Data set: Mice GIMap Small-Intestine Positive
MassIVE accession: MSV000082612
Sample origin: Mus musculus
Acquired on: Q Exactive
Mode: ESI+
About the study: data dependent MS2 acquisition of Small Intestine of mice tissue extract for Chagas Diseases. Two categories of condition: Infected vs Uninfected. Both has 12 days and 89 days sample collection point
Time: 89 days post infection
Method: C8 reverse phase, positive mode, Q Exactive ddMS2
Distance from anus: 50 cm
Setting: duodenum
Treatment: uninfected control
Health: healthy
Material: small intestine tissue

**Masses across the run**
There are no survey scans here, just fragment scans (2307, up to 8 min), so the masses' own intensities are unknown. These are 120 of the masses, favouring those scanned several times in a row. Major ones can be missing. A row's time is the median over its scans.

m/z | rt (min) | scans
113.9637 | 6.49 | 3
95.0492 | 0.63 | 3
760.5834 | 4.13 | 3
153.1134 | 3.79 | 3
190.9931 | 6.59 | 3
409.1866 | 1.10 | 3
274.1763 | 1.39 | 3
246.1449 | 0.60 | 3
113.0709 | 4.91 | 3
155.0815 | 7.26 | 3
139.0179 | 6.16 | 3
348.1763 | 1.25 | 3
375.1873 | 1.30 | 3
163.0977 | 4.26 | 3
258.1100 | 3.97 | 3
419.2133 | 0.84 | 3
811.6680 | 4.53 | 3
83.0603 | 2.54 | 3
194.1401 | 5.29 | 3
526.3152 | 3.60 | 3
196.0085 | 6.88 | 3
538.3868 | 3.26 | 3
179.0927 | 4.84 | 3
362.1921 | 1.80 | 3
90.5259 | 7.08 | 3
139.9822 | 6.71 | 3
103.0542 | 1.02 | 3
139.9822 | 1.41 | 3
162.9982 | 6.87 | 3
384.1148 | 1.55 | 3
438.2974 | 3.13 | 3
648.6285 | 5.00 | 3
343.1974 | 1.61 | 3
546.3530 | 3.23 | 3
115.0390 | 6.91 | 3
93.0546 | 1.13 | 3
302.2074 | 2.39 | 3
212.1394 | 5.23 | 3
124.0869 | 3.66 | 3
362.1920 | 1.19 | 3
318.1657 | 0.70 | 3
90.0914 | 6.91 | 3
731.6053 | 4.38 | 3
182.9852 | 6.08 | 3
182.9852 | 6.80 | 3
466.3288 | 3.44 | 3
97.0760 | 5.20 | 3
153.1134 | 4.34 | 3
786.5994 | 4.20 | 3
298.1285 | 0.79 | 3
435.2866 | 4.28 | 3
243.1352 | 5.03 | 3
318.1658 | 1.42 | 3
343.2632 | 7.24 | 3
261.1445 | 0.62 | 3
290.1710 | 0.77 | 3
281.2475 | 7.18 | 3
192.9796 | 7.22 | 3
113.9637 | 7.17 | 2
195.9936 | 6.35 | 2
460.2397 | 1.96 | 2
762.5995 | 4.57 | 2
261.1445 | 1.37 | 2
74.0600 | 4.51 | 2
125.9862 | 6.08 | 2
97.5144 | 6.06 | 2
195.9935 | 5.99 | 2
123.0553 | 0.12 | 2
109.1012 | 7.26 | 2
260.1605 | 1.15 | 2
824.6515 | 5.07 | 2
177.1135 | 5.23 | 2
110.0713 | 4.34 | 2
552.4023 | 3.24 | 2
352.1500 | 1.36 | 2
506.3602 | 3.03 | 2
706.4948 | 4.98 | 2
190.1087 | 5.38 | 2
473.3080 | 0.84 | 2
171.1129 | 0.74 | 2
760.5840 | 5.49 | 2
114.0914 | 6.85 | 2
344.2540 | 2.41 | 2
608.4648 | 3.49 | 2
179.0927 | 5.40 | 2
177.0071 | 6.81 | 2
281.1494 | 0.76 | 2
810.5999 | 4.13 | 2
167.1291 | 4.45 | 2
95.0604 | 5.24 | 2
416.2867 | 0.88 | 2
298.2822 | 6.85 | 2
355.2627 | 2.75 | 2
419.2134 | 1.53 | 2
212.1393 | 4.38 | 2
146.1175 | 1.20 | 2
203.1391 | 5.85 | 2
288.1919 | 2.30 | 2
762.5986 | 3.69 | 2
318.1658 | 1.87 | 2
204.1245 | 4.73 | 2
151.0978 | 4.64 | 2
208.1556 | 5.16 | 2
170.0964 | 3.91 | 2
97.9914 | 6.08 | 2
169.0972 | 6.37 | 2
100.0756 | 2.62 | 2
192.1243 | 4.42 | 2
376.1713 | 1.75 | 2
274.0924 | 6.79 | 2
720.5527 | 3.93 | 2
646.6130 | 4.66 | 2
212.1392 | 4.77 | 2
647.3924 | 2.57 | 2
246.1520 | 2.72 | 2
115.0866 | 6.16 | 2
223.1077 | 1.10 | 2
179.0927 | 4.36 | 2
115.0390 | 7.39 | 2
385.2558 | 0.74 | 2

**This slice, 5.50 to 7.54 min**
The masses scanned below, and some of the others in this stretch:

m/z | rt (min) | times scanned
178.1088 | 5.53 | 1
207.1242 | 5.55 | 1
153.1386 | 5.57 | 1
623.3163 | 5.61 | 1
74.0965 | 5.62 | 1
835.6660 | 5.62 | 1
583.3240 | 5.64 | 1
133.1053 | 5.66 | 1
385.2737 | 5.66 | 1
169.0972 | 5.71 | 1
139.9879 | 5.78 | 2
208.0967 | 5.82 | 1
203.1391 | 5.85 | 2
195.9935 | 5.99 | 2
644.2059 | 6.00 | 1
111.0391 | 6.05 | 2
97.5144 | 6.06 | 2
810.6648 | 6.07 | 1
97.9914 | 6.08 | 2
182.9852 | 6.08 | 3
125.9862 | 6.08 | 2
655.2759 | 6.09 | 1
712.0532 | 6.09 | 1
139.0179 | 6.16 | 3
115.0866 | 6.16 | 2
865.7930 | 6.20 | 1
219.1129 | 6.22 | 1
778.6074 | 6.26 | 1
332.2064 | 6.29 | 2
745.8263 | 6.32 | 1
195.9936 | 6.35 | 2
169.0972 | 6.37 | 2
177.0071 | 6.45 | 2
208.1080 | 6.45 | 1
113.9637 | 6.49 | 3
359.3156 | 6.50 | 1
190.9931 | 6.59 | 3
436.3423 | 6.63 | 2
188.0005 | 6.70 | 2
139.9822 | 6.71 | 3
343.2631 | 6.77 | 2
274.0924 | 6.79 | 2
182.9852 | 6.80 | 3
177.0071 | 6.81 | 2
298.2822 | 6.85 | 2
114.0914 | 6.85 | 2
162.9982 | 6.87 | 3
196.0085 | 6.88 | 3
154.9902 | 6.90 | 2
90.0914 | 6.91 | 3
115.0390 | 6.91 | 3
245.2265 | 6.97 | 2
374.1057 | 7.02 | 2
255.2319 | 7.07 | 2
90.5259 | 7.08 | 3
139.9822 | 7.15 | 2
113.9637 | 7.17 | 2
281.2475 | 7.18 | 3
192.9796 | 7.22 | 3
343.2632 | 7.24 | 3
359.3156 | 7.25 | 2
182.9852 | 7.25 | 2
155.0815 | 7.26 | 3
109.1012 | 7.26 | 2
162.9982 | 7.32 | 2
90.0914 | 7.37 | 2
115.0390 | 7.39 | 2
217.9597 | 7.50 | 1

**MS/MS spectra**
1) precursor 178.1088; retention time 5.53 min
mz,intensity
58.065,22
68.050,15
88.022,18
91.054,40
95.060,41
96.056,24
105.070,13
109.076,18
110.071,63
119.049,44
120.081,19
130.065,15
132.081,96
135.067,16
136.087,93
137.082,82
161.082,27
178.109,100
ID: Ion formula C8H12N5+; adduct and structure open.
Peaks: 58.065: C3H8N+ | 68.050: C4H6N+ | 95.060: C5H7N2+ (C3H5N3 lost) | 96.056: C4H6N3+ (C4H6N2 lost) | 109.076: C6H9N2+ (C2H3N3 lost) | 110.071: C5H8N3+ (C3H4N2 lost) | 135.067: C6H7N4+ (C2H5N lost) | 136.087: C7H10N3+ (CH2N2 lost) | 137.082: C6H9N4+ (C2H3N lost) | 161.082: C8H9N4+ (NH3 lost) | 178.109: C8H12N5+ (precursor)

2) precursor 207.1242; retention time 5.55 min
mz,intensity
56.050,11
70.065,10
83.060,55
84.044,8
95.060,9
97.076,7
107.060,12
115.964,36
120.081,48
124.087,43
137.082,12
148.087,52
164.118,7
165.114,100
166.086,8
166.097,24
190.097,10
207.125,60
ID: Likely formula C10H14N4O ([M+H]+, ion C10H15N4O+). This scan alone may not settle the call.
Peaks: 56.050: C3H6N+ | 70.065: C4H8N+ | 83.060: C4H7N2+ | 84.044: C4H6NO+ | 95.060: C5H7N2+ | 97.076: C5H9N2+ | 107.060: C6H7N2+ | 120.081: C8H10N+ (C2H5N3O lost) | 124.087: C6H10N3+ (C4H5NO lost) | 137.082: C6H9N4+ (C4H6O lost) | 148.087: C8H10N3+ (C2H5NO lost) | 164.118: C9H14N3+ (HNCO lost) | 165.114: C8H13N4+ (C2H2O lost) | 166.097: C8H12N3O+ (C2H3N lost) | 190.097: C10H12N3O+ (NH3 lost) | 207.125: C10H15N4O+ (precursor)

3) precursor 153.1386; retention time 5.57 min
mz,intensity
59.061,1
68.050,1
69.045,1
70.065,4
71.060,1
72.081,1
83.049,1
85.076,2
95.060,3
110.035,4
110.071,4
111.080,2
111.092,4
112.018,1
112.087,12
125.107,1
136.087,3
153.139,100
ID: Ion formula C9H17N2+; adduct and structure open.

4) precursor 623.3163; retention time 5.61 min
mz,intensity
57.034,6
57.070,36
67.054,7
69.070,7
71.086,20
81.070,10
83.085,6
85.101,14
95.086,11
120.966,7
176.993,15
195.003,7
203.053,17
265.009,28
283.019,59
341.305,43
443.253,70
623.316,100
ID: Likely the lipid LPI 18:0 (C27H53O12P, [M+Na]+).
Peaks: 57.034: C3H5O+ | 57.070: C4H9+ | 67.054: C5H7+ | 69.070: C5H9+ | 71.086: C5H11+ | 81.070: C6H9+ | 83.085: C6H11+ | 85.101: C6H13+ | 95.086: C7H11+ | 176.993: C3H7NaO5P+ | 195.003: C3H9NaO6P+ | 203.053: C6H12NaO6+ | 265.009: C6H11NaO8P+ | 283.019: C6H13NaO9P+ | 341.305: C21H41O3+ | 443.253: C21H41NaO6P+ | 623.316: C27H53NaO12P+ (precursor)

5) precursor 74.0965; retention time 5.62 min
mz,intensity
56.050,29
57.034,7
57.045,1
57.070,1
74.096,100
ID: Tentative composition C4H12N+.

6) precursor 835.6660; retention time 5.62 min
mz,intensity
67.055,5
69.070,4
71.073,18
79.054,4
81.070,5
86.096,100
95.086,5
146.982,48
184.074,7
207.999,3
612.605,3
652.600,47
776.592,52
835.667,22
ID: [M+Na]+ of SM 42:2;O2, C47H93N2O6P.
Peaks: 67.055: C5H7+ | 79.054: C6H7+ | 81.070: C6H9+ | 86.096: C5H12N+ | 95.086: C7H11+ | 146.982: C2H5NaO4P+ | 776.592: C44H84NNaO6P+ (C3H9N lost) | 835.667: C47H93N2NaO6P+ (precursor)

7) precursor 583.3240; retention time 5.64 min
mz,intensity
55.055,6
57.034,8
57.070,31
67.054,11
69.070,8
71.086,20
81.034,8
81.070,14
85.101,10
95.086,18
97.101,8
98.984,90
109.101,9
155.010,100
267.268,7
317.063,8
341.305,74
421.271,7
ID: A weak lead: LPI 18:0, C27H53O12P, [M+H-H2O]+.
Peaks: 55.055: C4H7+ | 57.034: C3H5O+ | 57.070: C4H9+ | 67.054: C5H7+ | 69.070: C5H9+ | 71.086: C5H11+ | 81.034: C5H5O+ | 81.070: C6H9+ | 85.101: C6H13+ | 95.086: C7H11+ | 97.101: C7H13+ | 98.984: H4O4P+ | 109.101: C8H13+ | 155.010: C3H8O5P+ | 267.268: C18H35O+ | 317.063: C9H18O10P+ | 341.305: C21H41O3+ | 421.271: C21H42O6P+

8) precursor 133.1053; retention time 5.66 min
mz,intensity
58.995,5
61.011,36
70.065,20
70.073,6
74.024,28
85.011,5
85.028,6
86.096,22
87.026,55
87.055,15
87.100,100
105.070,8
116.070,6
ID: Ion formula C6H14NO2+; adduct and structure open. The selected precursor is its M+1 isotope peak.

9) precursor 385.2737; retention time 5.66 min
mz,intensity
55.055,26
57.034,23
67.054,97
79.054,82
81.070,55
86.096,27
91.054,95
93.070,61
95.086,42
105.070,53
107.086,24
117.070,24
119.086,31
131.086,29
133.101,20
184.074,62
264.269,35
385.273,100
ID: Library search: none. No confident formula. Small ions: 133.101 C10H13+, 131.086 C10H11+, 119.086 C9H11+, 117.070 C9H9+, 107.086 C8H11+, 105.070 C8H9+, 95.086 C7H11+, 93.070 C7H9+, 91.054 C7H7+, 86.096 C5H12N+, 81.070 C6H9+, 79.054 C6H7+, 67.054 C5H7+, 57.034 C3H5O+, 55.055 C4H7+. Possible markers: 91.054 (benzyl or tropylium).

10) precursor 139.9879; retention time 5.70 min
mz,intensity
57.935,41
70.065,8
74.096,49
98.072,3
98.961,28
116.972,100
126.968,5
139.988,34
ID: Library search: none. No confident formula.

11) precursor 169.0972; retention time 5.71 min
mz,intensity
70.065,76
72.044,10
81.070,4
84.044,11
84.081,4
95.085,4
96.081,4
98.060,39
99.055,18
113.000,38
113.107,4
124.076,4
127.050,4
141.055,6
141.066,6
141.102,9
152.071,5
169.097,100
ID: Tentatively Cyclo(-Ala-Pro), CC1N=C(O)C2CCCN2C1=O (C8H12N2O2, [M+H]+).
Chance of each structure for C8H12N2O2 [M+H]+: Cyclo(-Ala-Pro), CC1N=C(O)C2CCCN2C1=O 0.64 | 3-methyl-6-prop-2-enylpiperazine-2,5-dione, C=CCC1NC(=O)C(C)NC1=O 0.03 | something else 0.33
Peaks: 70.065: C4H8N+ (C4H5NO2 lost) | 72.044: C3H6NO+ (C5H7NO lost) | 81.070: C6H9+ (C2H4N2O2 lost) | 84.044: C4H6NO+ (C4H7NO lost) | 84.081: C5H10N+ (C3H3NO2 lost) | 95.085: C7H11+ (CH2N2O2 lost) | 96.081: C6H10N+ (C2H3NO2 lost) | 98.060: C5H8NO+ (C3H5NO lost) | 99.055: C4H7N2O+ (C4H6O lost) | 113.107: C6H13N2+ (C2O2 lost) | 124.076: C7H10NO+ (CH3NO lost) | 127.050: C5H7N2O2+ (C3H6 lost) | 141.066: C6H9N2O2+ (C2H4 lost) | 141.102: C7H13N2O+ (CO lost) | 152.071: C8H10NO2+ (NH3 lost) | 169.097: C8H13N2O2+ (precursor)

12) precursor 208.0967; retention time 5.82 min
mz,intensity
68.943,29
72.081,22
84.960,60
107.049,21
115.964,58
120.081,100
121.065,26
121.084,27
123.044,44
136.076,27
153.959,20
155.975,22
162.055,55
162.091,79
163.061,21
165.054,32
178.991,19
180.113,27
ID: Likely formula C11H13NO3 ([M+H]+, ion C11H14NO3+).
Chance of each structure for C11H13NO3 [M+H]+: N-acetylphenylalanine, CC(=O)NC(Cc1ccccc1)C(=O)O 0.21 | 4-acetyl-phenylalanine, CC(=O)c1ccc(CC(N)C(=O)O)cc1 0.05 | something else 0.74
Peaks: 72.081: C4H10N+ | 107.049: C7H7O+ | 120.081: C8H10N+ (C3H4O3 lost) | 121.065: C8H9O+ (C3H5NO2 lost) | 123.044: C7H7O2+ (C4H7NO lost) | 136.076: C8H10NO+ (C3H4O2 lost) | 162.055: C9H8NO2+ (C2H6O lost) | 162.091: C10H12NO+ (CH2O2 lost) | 165.054: C9H9O3+ (C2H5N lost)

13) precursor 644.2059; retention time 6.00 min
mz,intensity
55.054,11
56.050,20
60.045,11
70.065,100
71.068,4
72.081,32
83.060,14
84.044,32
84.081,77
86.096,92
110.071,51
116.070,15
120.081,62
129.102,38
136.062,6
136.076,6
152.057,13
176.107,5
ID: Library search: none. No confident formula. Small ions: 136.076 C8H10NO+, 136.062 C5H6N5+, 129.102 C6H13N2O+, 120.081 C8H10N+, 116.070 C5H10NO2+, 110.071 C5H8N3+, 86.096 C5H12N+, 84.081 C5H10N+, 84.044 C4H6NO+, 83.060 C4H7N2+, 72.081 C4H10N+, 70.065 C4H8N+, 60.045 C2H6NO+, 56.050 C3H6N+, 55.054 C4H7+. Possible markers: 120.081 (phenylalanine immonium), 110.071 (histidine immonium), 86.096 (leucine or isoleucine immonium).

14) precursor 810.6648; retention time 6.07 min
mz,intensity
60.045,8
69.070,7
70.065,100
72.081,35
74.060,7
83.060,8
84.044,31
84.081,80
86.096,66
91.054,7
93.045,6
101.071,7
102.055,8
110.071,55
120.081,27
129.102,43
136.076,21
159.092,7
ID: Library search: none. No confident formula. Small ions: 159.092 C10H11N2+, 136.076 C8H10NO+, 129.102 C6H13N2O+, 120.081 C8H10N+, 110.071 C5H8N3+, 102.055 C4H8NO2+, 101.071 C4H9N2O+, 93.045 C5H5N2+, 91.054 C7H7+, 86.096 C5H12N+, 84.081 C5H10N+, 84.044 C4H6NO+, 83.060 C4H7N2+, 74.060 C3H8NO+, 72.081 C4H10N+, 70.065 C4H8N+, 69.070 C5H9+, 60.045 C2H6NO+. Possible markers: 136.076 (tyrosine immonium), 120.081 (phenylalanine immonium), 110.071 (histidine immonium).

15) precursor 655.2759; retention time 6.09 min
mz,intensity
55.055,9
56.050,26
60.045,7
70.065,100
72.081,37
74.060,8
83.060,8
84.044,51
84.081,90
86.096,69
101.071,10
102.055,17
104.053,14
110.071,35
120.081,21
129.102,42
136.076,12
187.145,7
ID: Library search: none. Ranked ion formulas (unconfirmed): C36H39N4O8+ 0.14. Small ions: 136.076 C8H10NO+, 129.102 C6H13N2O+, 120.081 C8H10N+, 110.071 C5H8N3+, 102.055 C4H8NO2+, 101.071 C4H9N2O+, 86.096 C5H12N+, 84.081 C5H10N+, 84.044 C4H6NO+, 83.060 C4H7N2+, 74.060 C3H8NO+, 72.081 C4H10N+, 70.065 C4H8N+, 60.045 C2H6NO+, 56.050 C3H6N+, 55.055 C4H7+. Possible markers: 120.081 (phenylalanine immonium), 110.071 (histidine immonium), 86.096 (leucine or isoleucine immonium).

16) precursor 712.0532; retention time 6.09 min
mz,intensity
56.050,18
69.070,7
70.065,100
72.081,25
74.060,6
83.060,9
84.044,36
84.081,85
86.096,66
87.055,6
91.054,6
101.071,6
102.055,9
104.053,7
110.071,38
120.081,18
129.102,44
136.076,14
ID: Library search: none. No confident formula. Small ions: 136.076 C8H10NO+, 129.102 C6H13N2O+, 120.081 C8H10N+, 110.071 C5H8N3+, 102.055 C4H8NO2+, 101.071 C4H9N2O+, 91.054 C7H7+, 87.055 C3H7N2O+, 86.096 C5H12N+, 84.081 C5H10N+, 84.044 C4H6NO+, 83.060 C4H7N2+, 74.060 C3H8NO+, 72.081 C4H10N+, 70.065 C4H8N+, 69.070 C5H9+, 56.050 C3H6N+. Possible markers: 120.081 (phenylalanine immonium), 110.071 (histidine immonium), 86.096 (leucine or isoleucine immonium).

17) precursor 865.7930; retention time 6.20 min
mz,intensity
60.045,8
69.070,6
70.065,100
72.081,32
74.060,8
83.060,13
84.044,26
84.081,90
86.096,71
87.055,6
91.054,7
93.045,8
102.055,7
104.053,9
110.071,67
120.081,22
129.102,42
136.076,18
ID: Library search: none. No confident formula. Small ions: 136.076 C8H10NO+, 129.102 C6H13N2O+, 120.081 C8H10N+, 110.071 C5H8N3+, 102.055 C4H8NO2+, 93.045 C5H5N2+, 91.054 C7H7+, 87.055 C3H7N2O+, 86.096 C5H12N+, 84.081 C5H10N+, 84.044 C4H6NO+, 83.060 C4H7N2+, 74.060 C3H8NO+, 72.081 C4H10N+, 70.065 C4H8N+, 69.070 C5H9+, 60.045 C2H6NO+. Possible markers: 136.076 (tyrosine immonium), 120.081 (phenylalanine immonium), 110.071 (histidine immonium).

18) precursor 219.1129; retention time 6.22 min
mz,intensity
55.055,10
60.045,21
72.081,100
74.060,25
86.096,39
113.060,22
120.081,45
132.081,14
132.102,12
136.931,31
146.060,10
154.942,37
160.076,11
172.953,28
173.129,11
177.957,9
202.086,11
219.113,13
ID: Tentative composition C12H15N2O2+.
Peaks: 55.055: C4H7+ | 60.045: C2H6NO+ | 72.081: C4H10N+ | 74.060: C3H8NO+ | 113.060: C6H9O2+ | 120.081: C8H10N+ (C4H5NO2 lost) | 132.081: C9H10N+ (C3H5NO2 lost) | 146.060: C9H8NO+ (C3H7NO lost) | 160.076: C10H10NO+ (C2H5NO lost) | 202.086: C12H12NO2+ (NH3 lost) | 219.113: C12H15N2O2+ (precursor)

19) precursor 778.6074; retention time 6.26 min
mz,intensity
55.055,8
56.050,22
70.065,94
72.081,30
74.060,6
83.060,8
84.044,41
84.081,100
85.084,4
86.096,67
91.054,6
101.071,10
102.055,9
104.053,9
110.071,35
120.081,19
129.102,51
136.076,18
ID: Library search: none. No confident formula. Small ions: 136.076 C8H10NO+, 129.102 C6H13N2O+, 120.081 C8H10N+, 110.071 C5H8N3+, 102.055 C4H8NO2+, 101.071 C4H9N2O+, 91.054 C7H7+, 86.096 C5H12N+, 84.081 C5H10N+, 84.044 C4H6NO+, 83.060 C4H7N2+, 74.060 C3H8NO+, 72.081 C4H10N+, 70.065 C4H8N+, 56.050 C3H6N+, 55.055 C4H7+. Possible markers: 136.076 (tyrosine immonium), 120.081 (phenylalanine immonium), 110.071 (histidine immonium).

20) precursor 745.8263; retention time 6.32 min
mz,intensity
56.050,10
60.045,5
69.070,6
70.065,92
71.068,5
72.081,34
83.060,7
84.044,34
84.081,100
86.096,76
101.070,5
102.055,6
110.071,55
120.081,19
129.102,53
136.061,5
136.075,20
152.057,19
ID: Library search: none. Ranked ion formulas (unconfirmed): C51H105N2+ 0.13. Small ions: 136.075 C8H10NO+, 129.102 C6H13N2O+, 120.081 C8H10N+, 110.071 C5H8N3+, 102.055 C4H8NO2+, 101.070 C4H9N2O+, 86.096 C5H12N+, 84.081 C5H10N+, 84.044 C4H6NO+, 83.060 C4H7N2+, 72.081 C4H10N+, 70.065 C4H8N+, 69.070 C5H9+, 56.050 C3H6N+. Possible markers: 136.075 (tyrosine immonium), 120.081 (phenylalanine immonium), 110.071 (histidine immonium).

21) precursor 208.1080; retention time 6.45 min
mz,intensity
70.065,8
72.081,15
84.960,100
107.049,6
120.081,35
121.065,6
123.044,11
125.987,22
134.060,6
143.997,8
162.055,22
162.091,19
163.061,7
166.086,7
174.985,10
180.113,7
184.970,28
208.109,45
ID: Tentative composition C10H14N3O2+. Some main peaks are unassigned, so the spectrum may be mixed.

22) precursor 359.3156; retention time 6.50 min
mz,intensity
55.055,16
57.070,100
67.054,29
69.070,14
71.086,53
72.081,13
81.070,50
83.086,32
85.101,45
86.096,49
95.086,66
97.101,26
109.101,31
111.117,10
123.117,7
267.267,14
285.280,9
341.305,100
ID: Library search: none. No confident formula. Losses from the precursor: H2O to 341.305. Small ions: 123.117 C9H15+, 111.117 C8H15+, 109.101 C8H13+, 97.101 C7H13+, 95.086 C7H11+, 86.096 C5H12N+, 85.101 C6H13+, 83.086 C6H11+, 81.070 C6H9+, 72.081 C4H10N+, 71.086 C5H11+, 69.070 C5H9+, 67.054 C5H7+, 57.070 C4H9+, 55.055 C4H7+. Possible markers: 86.096 (leucine or isoleucine immonium).

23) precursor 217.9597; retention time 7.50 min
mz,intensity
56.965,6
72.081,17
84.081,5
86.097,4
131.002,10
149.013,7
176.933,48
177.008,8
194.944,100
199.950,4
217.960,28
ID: Probably not a sample metabolite as such: salt cluster ion, C4H7NO3NaK2+.

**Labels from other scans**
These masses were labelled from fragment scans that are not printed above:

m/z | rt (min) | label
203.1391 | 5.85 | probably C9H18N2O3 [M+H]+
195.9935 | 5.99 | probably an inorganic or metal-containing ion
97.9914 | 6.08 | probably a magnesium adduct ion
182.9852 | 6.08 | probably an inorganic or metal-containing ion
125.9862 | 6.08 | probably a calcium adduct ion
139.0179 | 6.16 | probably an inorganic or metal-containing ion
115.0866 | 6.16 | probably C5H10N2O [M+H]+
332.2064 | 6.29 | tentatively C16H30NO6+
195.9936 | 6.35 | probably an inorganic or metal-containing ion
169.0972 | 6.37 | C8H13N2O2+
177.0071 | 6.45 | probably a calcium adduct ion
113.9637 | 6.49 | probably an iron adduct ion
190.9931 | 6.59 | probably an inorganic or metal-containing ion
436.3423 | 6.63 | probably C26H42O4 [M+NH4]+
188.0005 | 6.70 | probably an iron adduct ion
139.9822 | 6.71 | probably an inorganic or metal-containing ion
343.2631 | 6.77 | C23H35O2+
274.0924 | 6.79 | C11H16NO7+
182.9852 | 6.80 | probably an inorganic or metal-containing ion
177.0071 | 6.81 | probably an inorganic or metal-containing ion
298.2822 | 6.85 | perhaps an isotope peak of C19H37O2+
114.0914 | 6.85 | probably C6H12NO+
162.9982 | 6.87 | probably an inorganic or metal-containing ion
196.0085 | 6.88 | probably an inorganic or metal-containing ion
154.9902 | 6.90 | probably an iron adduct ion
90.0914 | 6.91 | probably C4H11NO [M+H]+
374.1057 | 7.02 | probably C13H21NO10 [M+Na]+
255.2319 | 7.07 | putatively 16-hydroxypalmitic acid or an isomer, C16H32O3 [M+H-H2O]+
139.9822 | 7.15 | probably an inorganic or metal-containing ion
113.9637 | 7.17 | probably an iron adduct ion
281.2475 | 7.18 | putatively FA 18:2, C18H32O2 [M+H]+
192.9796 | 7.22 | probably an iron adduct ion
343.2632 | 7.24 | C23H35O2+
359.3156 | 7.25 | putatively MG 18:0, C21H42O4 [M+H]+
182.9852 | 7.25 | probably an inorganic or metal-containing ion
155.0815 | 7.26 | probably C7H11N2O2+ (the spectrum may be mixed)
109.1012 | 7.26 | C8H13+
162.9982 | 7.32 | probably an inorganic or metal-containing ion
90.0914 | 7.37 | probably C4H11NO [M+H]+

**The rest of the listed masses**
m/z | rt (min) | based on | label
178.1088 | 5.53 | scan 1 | C8H12N5+
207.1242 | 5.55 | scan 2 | probably C10H14N4O [M+H]+
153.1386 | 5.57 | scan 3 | probably C9H17N2+
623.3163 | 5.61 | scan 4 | likely LPI 18:0, C27H53O12P [M+Na]+
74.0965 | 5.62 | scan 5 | tentatively C4H12N+
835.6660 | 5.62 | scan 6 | SM 42:2;O2, C47H93N2O6P [M+Na]+
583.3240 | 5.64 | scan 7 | tentatively LPI 18:0, C27H53O12P [M+H-H2O]+
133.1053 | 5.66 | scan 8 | perhaps an isotope peak of C6H14NO2+
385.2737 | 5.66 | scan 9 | unknown
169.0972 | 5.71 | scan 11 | tentatively Cyclo(-Ala-Pro), C8H12N2O2 [M+H]+
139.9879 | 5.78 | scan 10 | unknown
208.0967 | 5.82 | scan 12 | probably C11H13NO3 [M+H]+
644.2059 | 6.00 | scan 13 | unknown
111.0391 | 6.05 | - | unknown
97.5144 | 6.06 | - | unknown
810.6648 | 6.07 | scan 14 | unknown
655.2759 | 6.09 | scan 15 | unknown
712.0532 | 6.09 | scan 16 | unknown
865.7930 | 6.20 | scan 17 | unknown
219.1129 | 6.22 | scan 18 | tentatively C12H15N2O2+
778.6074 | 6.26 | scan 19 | unknown
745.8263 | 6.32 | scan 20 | unknown
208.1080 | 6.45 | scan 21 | tentatively C10H14N3O2+ (the spectrum may be mixed)
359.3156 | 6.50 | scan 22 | unknown
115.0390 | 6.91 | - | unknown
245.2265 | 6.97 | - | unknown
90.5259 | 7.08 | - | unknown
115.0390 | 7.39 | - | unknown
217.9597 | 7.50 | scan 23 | probably a salt cluster ion